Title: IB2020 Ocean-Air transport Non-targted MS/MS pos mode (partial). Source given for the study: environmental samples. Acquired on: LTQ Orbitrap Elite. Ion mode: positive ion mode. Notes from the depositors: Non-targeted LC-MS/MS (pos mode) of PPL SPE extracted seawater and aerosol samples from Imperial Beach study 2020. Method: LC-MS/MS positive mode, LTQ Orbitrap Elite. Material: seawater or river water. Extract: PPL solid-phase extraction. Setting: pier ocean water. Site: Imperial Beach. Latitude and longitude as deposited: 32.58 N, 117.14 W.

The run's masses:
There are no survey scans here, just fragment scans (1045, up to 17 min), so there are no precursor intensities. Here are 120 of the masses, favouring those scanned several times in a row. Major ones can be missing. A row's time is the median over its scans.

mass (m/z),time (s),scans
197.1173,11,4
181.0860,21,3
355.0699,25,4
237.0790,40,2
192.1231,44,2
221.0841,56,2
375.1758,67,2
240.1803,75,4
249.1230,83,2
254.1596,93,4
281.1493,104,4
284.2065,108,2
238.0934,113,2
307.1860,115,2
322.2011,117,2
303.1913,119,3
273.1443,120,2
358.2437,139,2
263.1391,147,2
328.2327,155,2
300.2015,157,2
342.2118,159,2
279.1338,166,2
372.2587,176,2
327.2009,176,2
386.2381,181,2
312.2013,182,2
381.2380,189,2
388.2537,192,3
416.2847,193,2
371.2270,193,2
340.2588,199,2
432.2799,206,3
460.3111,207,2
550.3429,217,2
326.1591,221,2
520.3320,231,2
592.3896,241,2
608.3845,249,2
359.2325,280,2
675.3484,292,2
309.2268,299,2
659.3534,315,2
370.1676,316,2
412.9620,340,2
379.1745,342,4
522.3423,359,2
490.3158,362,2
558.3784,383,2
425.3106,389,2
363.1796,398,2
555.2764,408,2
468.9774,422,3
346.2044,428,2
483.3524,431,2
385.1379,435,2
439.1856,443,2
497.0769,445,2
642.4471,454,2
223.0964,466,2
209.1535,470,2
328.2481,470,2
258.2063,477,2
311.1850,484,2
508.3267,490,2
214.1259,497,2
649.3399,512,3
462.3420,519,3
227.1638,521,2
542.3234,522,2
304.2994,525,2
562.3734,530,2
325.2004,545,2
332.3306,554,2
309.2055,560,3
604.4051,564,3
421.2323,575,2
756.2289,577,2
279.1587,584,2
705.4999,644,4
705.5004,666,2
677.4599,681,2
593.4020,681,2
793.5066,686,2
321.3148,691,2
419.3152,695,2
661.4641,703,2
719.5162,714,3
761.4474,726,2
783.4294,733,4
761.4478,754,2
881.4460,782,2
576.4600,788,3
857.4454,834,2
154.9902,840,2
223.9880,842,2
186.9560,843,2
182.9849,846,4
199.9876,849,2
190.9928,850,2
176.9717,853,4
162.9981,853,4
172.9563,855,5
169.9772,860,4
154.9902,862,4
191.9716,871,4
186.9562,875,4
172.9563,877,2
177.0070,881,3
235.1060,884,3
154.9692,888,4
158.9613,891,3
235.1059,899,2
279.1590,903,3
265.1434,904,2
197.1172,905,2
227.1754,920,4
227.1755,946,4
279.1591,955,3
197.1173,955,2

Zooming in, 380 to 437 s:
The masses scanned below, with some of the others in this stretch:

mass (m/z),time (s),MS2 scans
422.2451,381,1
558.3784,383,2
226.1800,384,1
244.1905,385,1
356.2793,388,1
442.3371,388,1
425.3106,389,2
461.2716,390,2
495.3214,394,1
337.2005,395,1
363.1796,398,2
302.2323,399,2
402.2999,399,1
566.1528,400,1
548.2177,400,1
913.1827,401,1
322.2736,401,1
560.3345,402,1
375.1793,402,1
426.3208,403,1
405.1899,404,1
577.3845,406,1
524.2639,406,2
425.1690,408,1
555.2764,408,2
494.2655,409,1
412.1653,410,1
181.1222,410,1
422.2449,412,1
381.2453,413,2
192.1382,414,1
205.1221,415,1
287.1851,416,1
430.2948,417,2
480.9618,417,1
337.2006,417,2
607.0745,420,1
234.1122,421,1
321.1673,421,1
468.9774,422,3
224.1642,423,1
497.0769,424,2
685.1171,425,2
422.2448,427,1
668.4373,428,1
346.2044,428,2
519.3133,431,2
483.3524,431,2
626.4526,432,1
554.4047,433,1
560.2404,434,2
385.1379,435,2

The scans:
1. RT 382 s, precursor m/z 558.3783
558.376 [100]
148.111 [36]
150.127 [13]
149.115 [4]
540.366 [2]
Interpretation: Tentative composition C33H52NO6+. This ion alone may not settle the call. Estimated probability 0.63.
Peaks:
  m/z 558.376 precursor
  m/z 540.366 C33H50NO5+ loss of H2O
  m/z 150.127 C10H16N+
  m/z 148.111 C10H14N+

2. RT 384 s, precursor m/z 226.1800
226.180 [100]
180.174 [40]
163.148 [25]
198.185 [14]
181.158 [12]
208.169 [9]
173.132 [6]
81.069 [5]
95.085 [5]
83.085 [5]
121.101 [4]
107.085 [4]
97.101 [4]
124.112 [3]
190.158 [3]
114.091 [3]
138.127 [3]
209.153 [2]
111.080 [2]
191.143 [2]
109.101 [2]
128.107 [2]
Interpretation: Ion formula C13H24NO2+; adduct and structure open. Estimated probability 0.99.
Peaks:
  m/z 226.180 precursor
  m/z 209.153 C13H21O2+ loss of NH3
  m/z 208.169 C13H22NO+ loss of H2O
  m/z 198.185 C12H24NO+ loss of CO
  m/z 191.143 C13H19O+ loss of H2O + NH3
  m/z 190.158 C13H20N+ loss of 2 H2O
  m/z 181.158 C12H21O+ loss of CH3NO
  m/z 180.174 C12H22N+ loss of CH2O2
  m/z 173.132 C13H17+ loss of 2 H2O + NH3
  m/z 163.148 C12H19+ loss of CH5NO2
  m/z 138.127 C9H16N+ loss of C4H8O2
  m/z 128.107 C7H14NO+ loss of C6H10O
  m/z 124.112 C8H14N+ loss of C5H10O2
  m/z 121.101 C9H13+ loss of C4H11NO2
  m/z 114.091 C6H12NO+ loss of C7H12O
  m/z 111.080 C7H11O+ loss of C6H13NO
  m/z 109.101 C8H13+ loss of C5H11NO2
  m/z 107.085 C8H11+ loss of C5H13NO2
  m/z 97.101 C7H13+ loss of C6H11NO2
  m/z 95.085 C7H11+ loss of C6H13NO2
  m/z 83.085 C6H11+ loss of C7H13NO2
  m/z 81.069 C6H9+ loss of C7H15NO2

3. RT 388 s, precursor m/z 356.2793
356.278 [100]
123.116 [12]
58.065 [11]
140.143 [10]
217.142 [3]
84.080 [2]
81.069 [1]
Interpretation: Ion formula C20H38NO4+; adduct and structure open. Estimated probability 1.00. Class: Fatty Acyls.
Peaks:
  m/z 356.278 precursor
  m/z 217.142 C11H21O4+ loss of C9H17N
  m/z 140.143 C9H18N+
  m/z 123.116 C9H15+
  m/z 84.080 C5H10N+
  m/z 81.069 C6H9+
  m/z 58.065 C3H8N+

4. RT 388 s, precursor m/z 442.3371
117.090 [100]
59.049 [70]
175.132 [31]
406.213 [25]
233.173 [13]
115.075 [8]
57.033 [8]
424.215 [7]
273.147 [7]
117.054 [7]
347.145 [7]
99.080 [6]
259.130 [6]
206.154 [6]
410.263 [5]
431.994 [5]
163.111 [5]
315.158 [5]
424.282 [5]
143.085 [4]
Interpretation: Likely PPG (7), CC(O)COC(C)COC(C)COC(C)COC(C)COC(C)COC(C)CO (C21H44O8, [M+NH4]+). Estimated probability 0.81. Class: Organooxygen compounds.
Chance of each structure for C21H44O8 [M+NH4]+:
  PPG (7), CC(O)COC(C)COC(C)COC(C)COC(C)COC(C)COC(C)CO 0.81
  CC(O)COCC(C)OCC(C)OCC(C)OCC(C)OCC(C)OCC(C)O 0.03
  something else 0.16
Peaks:
  m/z 233.173 C12H25O4+
  m/z 206.154 C13H20NO+
  m/z 175.132 C9H19O3+
  m/z 163.111 C11H15O+
  m/z 143.085 C11H11+
  m/z 117.090 C6H13O2+
  m/z 117.054 C5H9O3+
  m/z 115.075 C6H11O2+
  m/z 99.080 C6H11O+
  m/z 59.049 C3H7O+
  m/z 57.033 C3H5O+

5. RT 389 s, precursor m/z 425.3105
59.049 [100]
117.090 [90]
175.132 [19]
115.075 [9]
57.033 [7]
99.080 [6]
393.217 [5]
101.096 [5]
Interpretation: Comes out with scan 4, and the two masses fit one molecule, C21H44O8, as [M+NH4]+ there and [M+H]+ here. C21H44O8, [M+H]+: PPG (7) or an isomer (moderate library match). CC(O)COC(C)COC(C)COC(C)COC(C)COC(C)COC(C)CO. Belongs to Organooxygen compounds.
Peaks:
  m/z 175.132 C9H19O3+
  m/z 117.090 C6H13O2+
  m/z 115.075 C6H11O2+
  m/z 99.080 C6H11O+
  m/z 59.049 C3H7O+
  m/z 57.033 C3H5O+

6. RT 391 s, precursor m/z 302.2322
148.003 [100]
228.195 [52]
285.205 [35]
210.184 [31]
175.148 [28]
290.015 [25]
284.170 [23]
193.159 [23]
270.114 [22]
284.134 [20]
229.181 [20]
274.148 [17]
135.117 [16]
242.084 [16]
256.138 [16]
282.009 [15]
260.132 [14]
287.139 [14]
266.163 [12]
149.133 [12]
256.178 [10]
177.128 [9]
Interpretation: Tentative composition C16H32NO4+.

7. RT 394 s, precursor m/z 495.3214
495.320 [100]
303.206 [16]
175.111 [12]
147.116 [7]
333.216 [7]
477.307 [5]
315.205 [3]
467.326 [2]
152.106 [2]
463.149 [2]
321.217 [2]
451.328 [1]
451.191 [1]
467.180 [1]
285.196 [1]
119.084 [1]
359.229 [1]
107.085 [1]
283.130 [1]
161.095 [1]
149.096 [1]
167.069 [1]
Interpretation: Ion formula C30H43N2O4+; adduct and structure open. Estimated probability 0.97.
Peaks:
  m/z 495.320 precursor
  m/z 467.326 C29H43N2O3+ loss of CO
  m/z 333.216 C19H29N2O3+ loss of C11H14O
  m/z 315.205 C19H27N2O2+ loss of C11H16O2
  m/z 303.206 C18H27N2O2+ loss of C12H16O2
  m/z 175.111 C12H15O+
  m/z 167.069 C9H11O3+
  m/z 161.095 C11H13O+
  m/z 152.106 C9H14NO+
  m/z 149.096 C10H13O+
  m/z 147.116 C11H15+
  m/z 119.084 C9H11+
  m/z 107.085 C8H11+

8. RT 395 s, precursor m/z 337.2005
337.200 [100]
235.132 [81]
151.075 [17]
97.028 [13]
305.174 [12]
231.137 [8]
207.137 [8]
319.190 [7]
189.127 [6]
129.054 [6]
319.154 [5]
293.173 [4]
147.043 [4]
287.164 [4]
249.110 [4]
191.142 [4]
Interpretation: Likely formula C19H28O5 ([M+H]+, ion C19H29O5+). Estimated probability 0.81.
Peaks:
  m/z 337.200 precursor
  m/z 293.173 C17H25O4+ loss of C2H4O
  m/z 235.132 C14H19O3+ loss of C5H10O2
  m/z 231.137 C15H19O2+ loss of C4H10O3
  m/z 207.137 C13H19O2+ loss of C6H10O3
  m/z 191.142 C13H19O+ loss of C6H10O4
  m/z 189.127 C13H17O+ loss of C6H12O4
  m/z 151.075 C9H11O2+ loss of C10H18O3
  m/z 147.043 C9H7O2+ loss of C10H22O3
  m/z 129.054 C6H9O3+
  m/z 97.028 C5H5O2+

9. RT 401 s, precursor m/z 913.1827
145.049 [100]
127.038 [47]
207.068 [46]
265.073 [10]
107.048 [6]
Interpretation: Fragments with one fitting formula: 145.049 C6H9O4+, 127.038 C6H7O3+, 107.048 C7H7O+. Formula: undetermined. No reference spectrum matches.

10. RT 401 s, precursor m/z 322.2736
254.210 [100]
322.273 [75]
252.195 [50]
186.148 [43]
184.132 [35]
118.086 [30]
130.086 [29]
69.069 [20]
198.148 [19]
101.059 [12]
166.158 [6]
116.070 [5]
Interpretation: Likely formula C20H35NO2 ([M+H]+, ion C20H36NO2+). Estimated probability 0.88.
Peaks:
  m/z 322.273 precursor
  m/z 254.210 C15H28NO2+ loss of C5H8
  m/z 252.195 C15H26NO2+ loss of C5H10
  m/z 198.148 C11H20NO2+ loss of C9H16
  m/z 186.148 C10H20NO2+ loss of C10H16
  m/z 184.132 C10H18NO2+ loss of C10H18
  m/z 166.158 C11H20N+ loss of C9H16O2
  m/z 130.086 C6H12NO2+ loss of C14H24
  m/z 118.086 C5H12NO2+
  m/z 116.070 C5H10NO2+
  m/z 101.059 C5H9O2+
  m/z 69.069 C5H9+

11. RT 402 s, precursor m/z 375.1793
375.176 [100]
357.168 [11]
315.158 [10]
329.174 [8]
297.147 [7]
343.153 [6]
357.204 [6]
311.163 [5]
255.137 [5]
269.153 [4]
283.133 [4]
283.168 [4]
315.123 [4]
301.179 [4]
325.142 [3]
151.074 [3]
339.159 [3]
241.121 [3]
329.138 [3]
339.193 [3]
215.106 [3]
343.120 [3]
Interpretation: Likely formula C21H26O6 ([M+H]+, ion C21H27O6+). Estimated probability 0.75.
Peaks:
  m/z 375.176 precursor
  m/z 357.168 C21H25O5+ loss of H2O
  m/z 343.153 C20H23O5+ loss of CH4O
  m/z 329.174 C20H25O4+ loss of CH2O2
  m/z 325.142 C20H21O4+
  m/z 315.158 C19H23O4+ loss of C2H4O2
  m/z 311.163 C20H23O3+ loss of CH2O2 + H2O
  m/z 301.179 C19H25O3+ loss of C2H2O3
  m/z 297.147 C19H21O3+ loss of C2H6O3
  m/z 283.168 C19H23O2+ loss of C2H4O4
  m/z 269.153 C18H21O2+ loss of C3H6O4
  m/z 255.137 C17H19O2+ loss of C4H8O4
  m/z 241.121 C16H17O2+ loss of C5H10O4
  m/z 215.106 C14H15O2+ loss of C7H12O4
  m/z 151.074 C9H11O2+

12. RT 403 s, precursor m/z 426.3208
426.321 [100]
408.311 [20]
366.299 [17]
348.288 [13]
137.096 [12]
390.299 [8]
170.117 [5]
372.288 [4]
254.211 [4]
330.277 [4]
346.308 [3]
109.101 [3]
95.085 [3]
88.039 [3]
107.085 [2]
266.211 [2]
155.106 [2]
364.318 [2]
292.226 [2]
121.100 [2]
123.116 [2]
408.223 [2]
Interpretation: Likely formula C24H43NO5 ([M+H]+, ion C24H44NO5+). Estimated probability 0.74.
Peaks:
  m/z 426.321 precursor
  m/z 390.299 C24H40NO3+ loss of 2 H2O
  m/z 372.288 C24H38NO2+ loss of 3 H2O
  m/z 366.299 C22H40NO3+ loss of C2H4O2
  m/z 364.318 C23H42NO2+ loss of CH2O3
  m/z 348.288 C22H38NO2+ loss of C2H6O3
  m/z 346.308 C23H40NO+ loss of CH4O4
  m/z 330.277 C22H36NO+
  m/z 292.226 C18H30NO2+ loss of C6H14O3
  m/z 266.211 C16H28NO2+ loss of C8H16O3
  m/z 170.117 C9H16NO2+
  m/z 155.106 C9H15O2+
  m/z 137.096 C9H13O+
  m/z 123.116 C9H15+
  m/z 121.100 C9H13+
  m/z 109.101 C8H13+
  m/z 107.085 C8H11+
  m/z 95.085 C7H11+
  m/z 88.039 C3H6NO2+

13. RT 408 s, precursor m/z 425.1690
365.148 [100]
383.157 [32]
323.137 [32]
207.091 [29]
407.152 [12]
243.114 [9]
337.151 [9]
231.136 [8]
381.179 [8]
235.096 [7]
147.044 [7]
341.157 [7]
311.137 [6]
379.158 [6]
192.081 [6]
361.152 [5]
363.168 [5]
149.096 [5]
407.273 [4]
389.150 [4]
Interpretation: Neutral losses: C2H2O to 383.157, C2H4O2 to 365.148. Formula: undetermined. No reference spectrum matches.

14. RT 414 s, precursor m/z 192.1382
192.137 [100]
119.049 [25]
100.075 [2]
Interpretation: Ion formula C12H18NO+; adduct and structure open. Estimated probability 1.00. Class: Benzene and substituted derivatives.
Peaks:
  m/z 192.137 precursor
  m/z 119.049 C8H7O+ loss of C4H11N
  m/z 100.075 C5H10NO+ loss of C7H8

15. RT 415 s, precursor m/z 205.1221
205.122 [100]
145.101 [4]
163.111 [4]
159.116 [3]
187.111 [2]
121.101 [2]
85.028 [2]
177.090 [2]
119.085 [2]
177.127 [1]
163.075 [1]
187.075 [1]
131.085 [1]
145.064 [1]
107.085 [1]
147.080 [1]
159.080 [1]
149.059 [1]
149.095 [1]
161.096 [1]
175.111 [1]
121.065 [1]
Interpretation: Ion formula C13H17O2+; adduct and structure open. Estimated probability 1.00.
Peaks:
  m/z 205.122 precursor
  m/z 187.111 C13H15O+ loss of H2O
  m/z 177.127 C12H17O+ loss of CO
  m/z 177.090 C11H13O2+ loss of C2H4
  m/z 175.111 C12H15O+ loss of CH2O
  m/z 163.111 C11H15O+ loss of C2H2O
  m/z 163.075 C10H11O2+ loss of C3H6
  m/z 161.096 C11H13O+ loss of C2H4O
  m/z 159.116 C12H15+ loss of CH2O2
  m/z 159.080 C11H11O+ loss of C2H6O
  m/z 149.095 C10H13O+ loss of C3H4O
  m/z 149.059 C9H9O2+ loss of C4H8
  m/z 147.080 C10H11O+ loss of C3H6O
  m/z 145.101 C11H13+ loss of C2H4O2
  m/z 145.064 C10H9O+ loss of C3H8O
  m/z 131.085 C10H11+ loss of C3H6O2
  m/z 121.101 C9H13+ loss of C4H4O2
  m/z 121.065 C8H9O+ loss of C5H8O
  m/z 119.085 C9H11+ loss of C4H6O2
  m/z 107.085 C8H11+ loss of C5H6O2
  m/z 85.028 C4H5O2+ loss of C9H12

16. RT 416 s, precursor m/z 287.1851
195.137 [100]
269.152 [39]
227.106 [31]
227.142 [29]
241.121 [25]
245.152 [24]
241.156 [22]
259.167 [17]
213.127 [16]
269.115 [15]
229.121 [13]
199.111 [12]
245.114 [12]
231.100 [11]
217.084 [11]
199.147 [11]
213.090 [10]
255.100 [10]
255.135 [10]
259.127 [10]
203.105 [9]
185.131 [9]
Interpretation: Ion formula C15H27O5+; adduct and structure open. A better scan would help confirm this.

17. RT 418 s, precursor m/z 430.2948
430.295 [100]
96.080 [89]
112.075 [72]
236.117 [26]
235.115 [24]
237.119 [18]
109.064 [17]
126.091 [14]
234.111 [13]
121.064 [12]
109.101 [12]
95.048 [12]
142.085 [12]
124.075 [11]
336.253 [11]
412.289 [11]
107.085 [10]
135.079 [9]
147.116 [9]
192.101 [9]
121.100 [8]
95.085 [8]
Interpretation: Ion formula C26H40NO4+; adduct and structure open. Estimated probability 1.00.
Peaks:
  m/z 430.295 precursor
  m/z 234.111 C13H16NO3+ loss of C13H24O
  m/z 192.101 C11H14NO2+
  m/z 147.116 C11H15+
  m/z 142.085 C7H12NO2+
  m/z 135.079 C9H11O+
  m/z 126.091 C7H12NO+
  m/z 124.075 C7H10NO+
  m/z 121.100 C9H13+
  m/z 121.064 C8H9O+
  m/z 112.075 C6H10NO+
  m/z 109.101 C8H13+
  m/z 109.064 C7H9O+
  m/z 107.085 C8H11+
  m/z 96.080 C6H10N+
  m/z 95.085 C7H11+
  m/z 95.048 C6H7O+

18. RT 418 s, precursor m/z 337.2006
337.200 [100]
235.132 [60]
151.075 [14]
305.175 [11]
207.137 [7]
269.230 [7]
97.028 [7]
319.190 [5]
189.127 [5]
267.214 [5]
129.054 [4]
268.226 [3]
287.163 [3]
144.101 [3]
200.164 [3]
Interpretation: Likely formula C19H28O5 ([M+H]+, ion C19H29O5+). Estimated probability 0.79.
Peaks:
  m/z 337.200 precursor
  m/z 287.163 C18H23O3+
  m/z 235.132 C14H19O3+ loss of C5H10O2
  m/z 207.137 C13H19O2+ loss of C6H10O3
  m/z 189.127 C13H17O+ loss of C6H12O4
  m/z 151.075 C9H11O2+ loss of C10H18O3
  m/z 129.054 C6H9O3+
  m/z 97.028 C5H5O2+

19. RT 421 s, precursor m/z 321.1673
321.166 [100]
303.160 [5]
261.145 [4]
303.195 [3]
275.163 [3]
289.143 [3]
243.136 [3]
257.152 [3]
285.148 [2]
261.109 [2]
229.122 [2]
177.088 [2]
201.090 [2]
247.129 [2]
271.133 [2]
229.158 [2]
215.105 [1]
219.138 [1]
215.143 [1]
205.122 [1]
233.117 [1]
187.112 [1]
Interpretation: Tentative composition C16H26NaO5+. A better scan would help confirm this. Estimated probability 0.69.
Peaks:
  m/z 321.166 precursor
  m/z 261.145 C14H22NaO3+ loss of C2H4O2
  m/z 261.109 C13H18NaO4+ loss of C3H8O
  m/z 247.129 C13H20NaO3+ loss of C3H6O2
  m/z 243.136 C16H19O2+
  m/z 233.117 C14H17O3+
  m/z 229.158 C16H21O+
  m/z 229.122 C15H17O2+
  m/z 215.143 C15H19O+
  m/z 215.105 C14H15O2+
  m/z 205.122 C13H17O2+
  m/z 201.090 C13H13O2+
  m/z 187.112 C13H15O+
  m/z 177.088 C9H14NaO2+ loss of C7H12O3

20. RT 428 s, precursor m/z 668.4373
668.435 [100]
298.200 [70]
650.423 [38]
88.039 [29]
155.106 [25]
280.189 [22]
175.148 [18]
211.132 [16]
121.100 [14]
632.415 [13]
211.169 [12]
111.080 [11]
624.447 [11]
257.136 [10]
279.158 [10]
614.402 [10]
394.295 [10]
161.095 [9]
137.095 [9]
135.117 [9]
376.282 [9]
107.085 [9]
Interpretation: Ion formula C36H62NO10+; adduct and structure open. Estimated probability 0.93.
Peaks:
  m/z 668.435 precursor
  m/z 650.423 C36H60NO9+ loss of H2O
  m/z 614.402 C36H56NO7+ loss of 3 H2O
  m/z 394.295 C23H40NO4+
  m/z 376.282 C23H38NO3+
  m/z 298.200 C16H28NO4+
  m/z 280.189 C16H26NO3+
  m/z 279.158 C16H23O4+
  m/z 257.136 C13H21O5+
  m/z 211.169 C13H23O2+
  m/z 211.132 C12H19O3+
  m/z 175.148 C13H19+
  m/z 161.095 C11H13O+
  m/z 155.106 C9H15O2+
  m/z 137.095 C9H13O+
  m/z 135.117 C10H15+
  m/z 121.100 C9H13+
  m/z 111.080 C7H11O+
  m/z 107.085 C8H11+
  m/z 88.039 C3H6NO2+

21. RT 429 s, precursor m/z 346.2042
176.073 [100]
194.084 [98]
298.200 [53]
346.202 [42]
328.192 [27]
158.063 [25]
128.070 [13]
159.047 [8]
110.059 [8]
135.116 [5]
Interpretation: Tentative composition C17H32NO4S+. Estimated probability 0.87.
Peaks:
  m/z 346.202 precursor
  m/z 328.192 C17H30NO3S+ loss of H2O
  m/z 298.200 C16H28NO4+ loss of CH4S
  m/z 194.084 C7H16NO3S+ loss of C10H16O
  m/z 176.073 C7H14NO2S+ loss of C10H18O2
  m/z 159.047 C7H11O2S+ loss of C10H21NO2
  m/z 158.063 C7H12NOS+ loss of C10H20O3
  m/z 135.116 C10H15+
  m/z 128.070 C6H10NO2+
  m/z 110.059 C6H8NO+

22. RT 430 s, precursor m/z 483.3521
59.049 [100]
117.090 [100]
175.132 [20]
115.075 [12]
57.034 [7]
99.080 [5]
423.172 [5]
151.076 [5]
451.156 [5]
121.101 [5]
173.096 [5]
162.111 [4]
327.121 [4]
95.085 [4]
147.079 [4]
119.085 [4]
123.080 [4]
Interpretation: Tentative: PPG (8) (C24H50O9, [M+H]+), CC(O)COC(C)COC(C)COC(C)COC(C)COC(C)COC(C)COC(C)CO, or a close isomer. Belongs to Organic oxygen compounds > Organooxygen compounds.
Peaks:
  m/z 175.132 C9H19O3+
  m/z 117.090 C6H13O2+
  m/z 115.075 C6H11O2+
  m/z 99.080 C6H11O+
  m/z 59.049 C3H7O+
  m/z 57.034 C3H5O+

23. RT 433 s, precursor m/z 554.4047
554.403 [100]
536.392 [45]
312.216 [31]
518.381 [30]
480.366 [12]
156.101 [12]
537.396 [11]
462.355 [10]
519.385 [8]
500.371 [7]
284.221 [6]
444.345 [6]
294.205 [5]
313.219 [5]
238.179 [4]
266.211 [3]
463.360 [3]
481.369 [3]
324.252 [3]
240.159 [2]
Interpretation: Likely formula C31H55NO7 ([M+H]+, ion C31H56NO7+). Estimated probability 0.70.
Peaks:
  m/z 554.403 precursor
  m/z 536.392 C31H54NO6+ loss of H2O
  m/z 518.381 C31H52NO5+ loss of 2 H2O
  m/z 500.371 C31H50NO4+ loss of 3 H2O
  m/z 480.366 C28H50NO5+ loss of C3H6O2
  m/z 462.355 C28H48NO4+ loss of C3H8O3
  m/z 444.345 C28H46NO3+
  m/z 324.252 C19H34NO3+
  m/z 312.216 C17H30NO4+
  m/z 294.205 C17H28NO3+
  m/z 284.221 C16H30NO3+
  m/z 266.211 C16H28NO2+
  m/z 240.159 C13H22NO3+
  m/z 238.179 C14H24NO2+
  m/z 156.101 C8H14NO2+

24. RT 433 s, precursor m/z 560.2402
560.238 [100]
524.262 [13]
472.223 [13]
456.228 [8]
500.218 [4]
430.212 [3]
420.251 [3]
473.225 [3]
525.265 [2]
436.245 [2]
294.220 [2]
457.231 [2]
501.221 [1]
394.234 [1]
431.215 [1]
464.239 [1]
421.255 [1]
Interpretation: Neutral losses: HCl to 524.262, C2H4O2 to 500.218. Formula: undetermined. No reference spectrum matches.

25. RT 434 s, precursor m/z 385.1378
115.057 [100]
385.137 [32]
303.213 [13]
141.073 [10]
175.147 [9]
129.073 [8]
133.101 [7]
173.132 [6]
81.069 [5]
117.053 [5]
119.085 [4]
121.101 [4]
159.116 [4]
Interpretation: Fragments with one fitting formula: 173.132 C13H17+, 133.101 C10H13+, 81.069 C6H9+. Formula: undetermined. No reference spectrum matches.

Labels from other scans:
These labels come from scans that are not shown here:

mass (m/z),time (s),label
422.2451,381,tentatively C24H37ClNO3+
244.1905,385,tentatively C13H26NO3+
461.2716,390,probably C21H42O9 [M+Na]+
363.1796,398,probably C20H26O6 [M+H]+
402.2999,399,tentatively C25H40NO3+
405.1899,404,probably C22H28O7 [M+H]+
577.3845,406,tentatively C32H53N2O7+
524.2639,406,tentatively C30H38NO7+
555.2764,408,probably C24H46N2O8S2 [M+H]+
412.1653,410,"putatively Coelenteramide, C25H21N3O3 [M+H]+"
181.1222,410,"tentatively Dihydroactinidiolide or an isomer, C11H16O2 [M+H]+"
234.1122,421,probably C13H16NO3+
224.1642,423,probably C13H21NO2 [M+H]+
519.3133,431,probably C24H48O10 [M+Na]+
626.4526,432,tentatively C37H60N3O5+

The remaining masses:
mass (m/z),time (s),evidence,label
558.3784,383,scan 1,tentatively C33H52NO6+
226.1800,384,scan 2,C13H24NO2+
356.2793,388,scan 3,C20H38NO4+
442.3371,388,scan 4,"likely PPG (7), C21H44O8 [M+NH4]+, usually a lab contaminant"
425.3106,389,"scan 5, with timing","probably [M+H]+ of the molecule that gives 442.3371 (likely PPG (7)), usually a lab contaminant"
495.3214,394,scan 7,C30H43N2O4+
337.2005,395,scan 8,probably C19H28O5 [M+H]+
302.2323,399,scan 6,tentatively C16H32NO4+
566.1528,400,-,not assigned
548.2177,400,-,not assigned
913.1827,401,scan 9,not assigned
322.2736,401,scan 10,probably C20H35NO2 [M+H]+
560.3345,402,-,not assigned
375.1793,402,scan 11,probably C21H26O6 [M+H]+
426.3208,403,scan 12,probably C24H43NO5 [M+H]+
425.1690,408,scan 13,not assigned
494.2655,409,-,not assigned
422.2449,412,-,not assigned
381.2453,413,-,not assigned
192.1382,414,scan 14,C12H18NO+
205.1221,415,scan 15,C13H17O2+
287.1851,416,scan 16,probably C15H27O5+
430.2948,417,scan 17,C26H40NO4+
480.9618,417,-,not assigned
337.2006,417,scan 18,probably C19H28O5 [M+H]+
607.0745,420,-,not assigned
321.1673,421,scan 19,tentatively C16H26NaO5+
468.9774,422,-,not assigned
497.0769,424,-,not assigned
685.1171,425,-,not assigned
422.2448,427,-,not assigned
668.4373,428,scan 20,C36H62NO10+
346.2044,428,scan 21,tentatively C17H32NO4S+
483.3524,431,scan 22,"tentatively PPG (8) or an isomer, C24H50O9 [M+H]+, usually a lab contaminant"
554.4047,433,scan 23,probably C31H55NO7 [M+H]+
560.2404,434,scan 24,not assigned
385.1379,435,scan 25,not assigned

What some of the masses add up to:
- At 388 s, 2 masses probably come from one molecule, likely PPG (7) (C21H44O8), usually a lab contaminant: 442.3371 [M+NH4]+ and 425.3106 [M+H]+.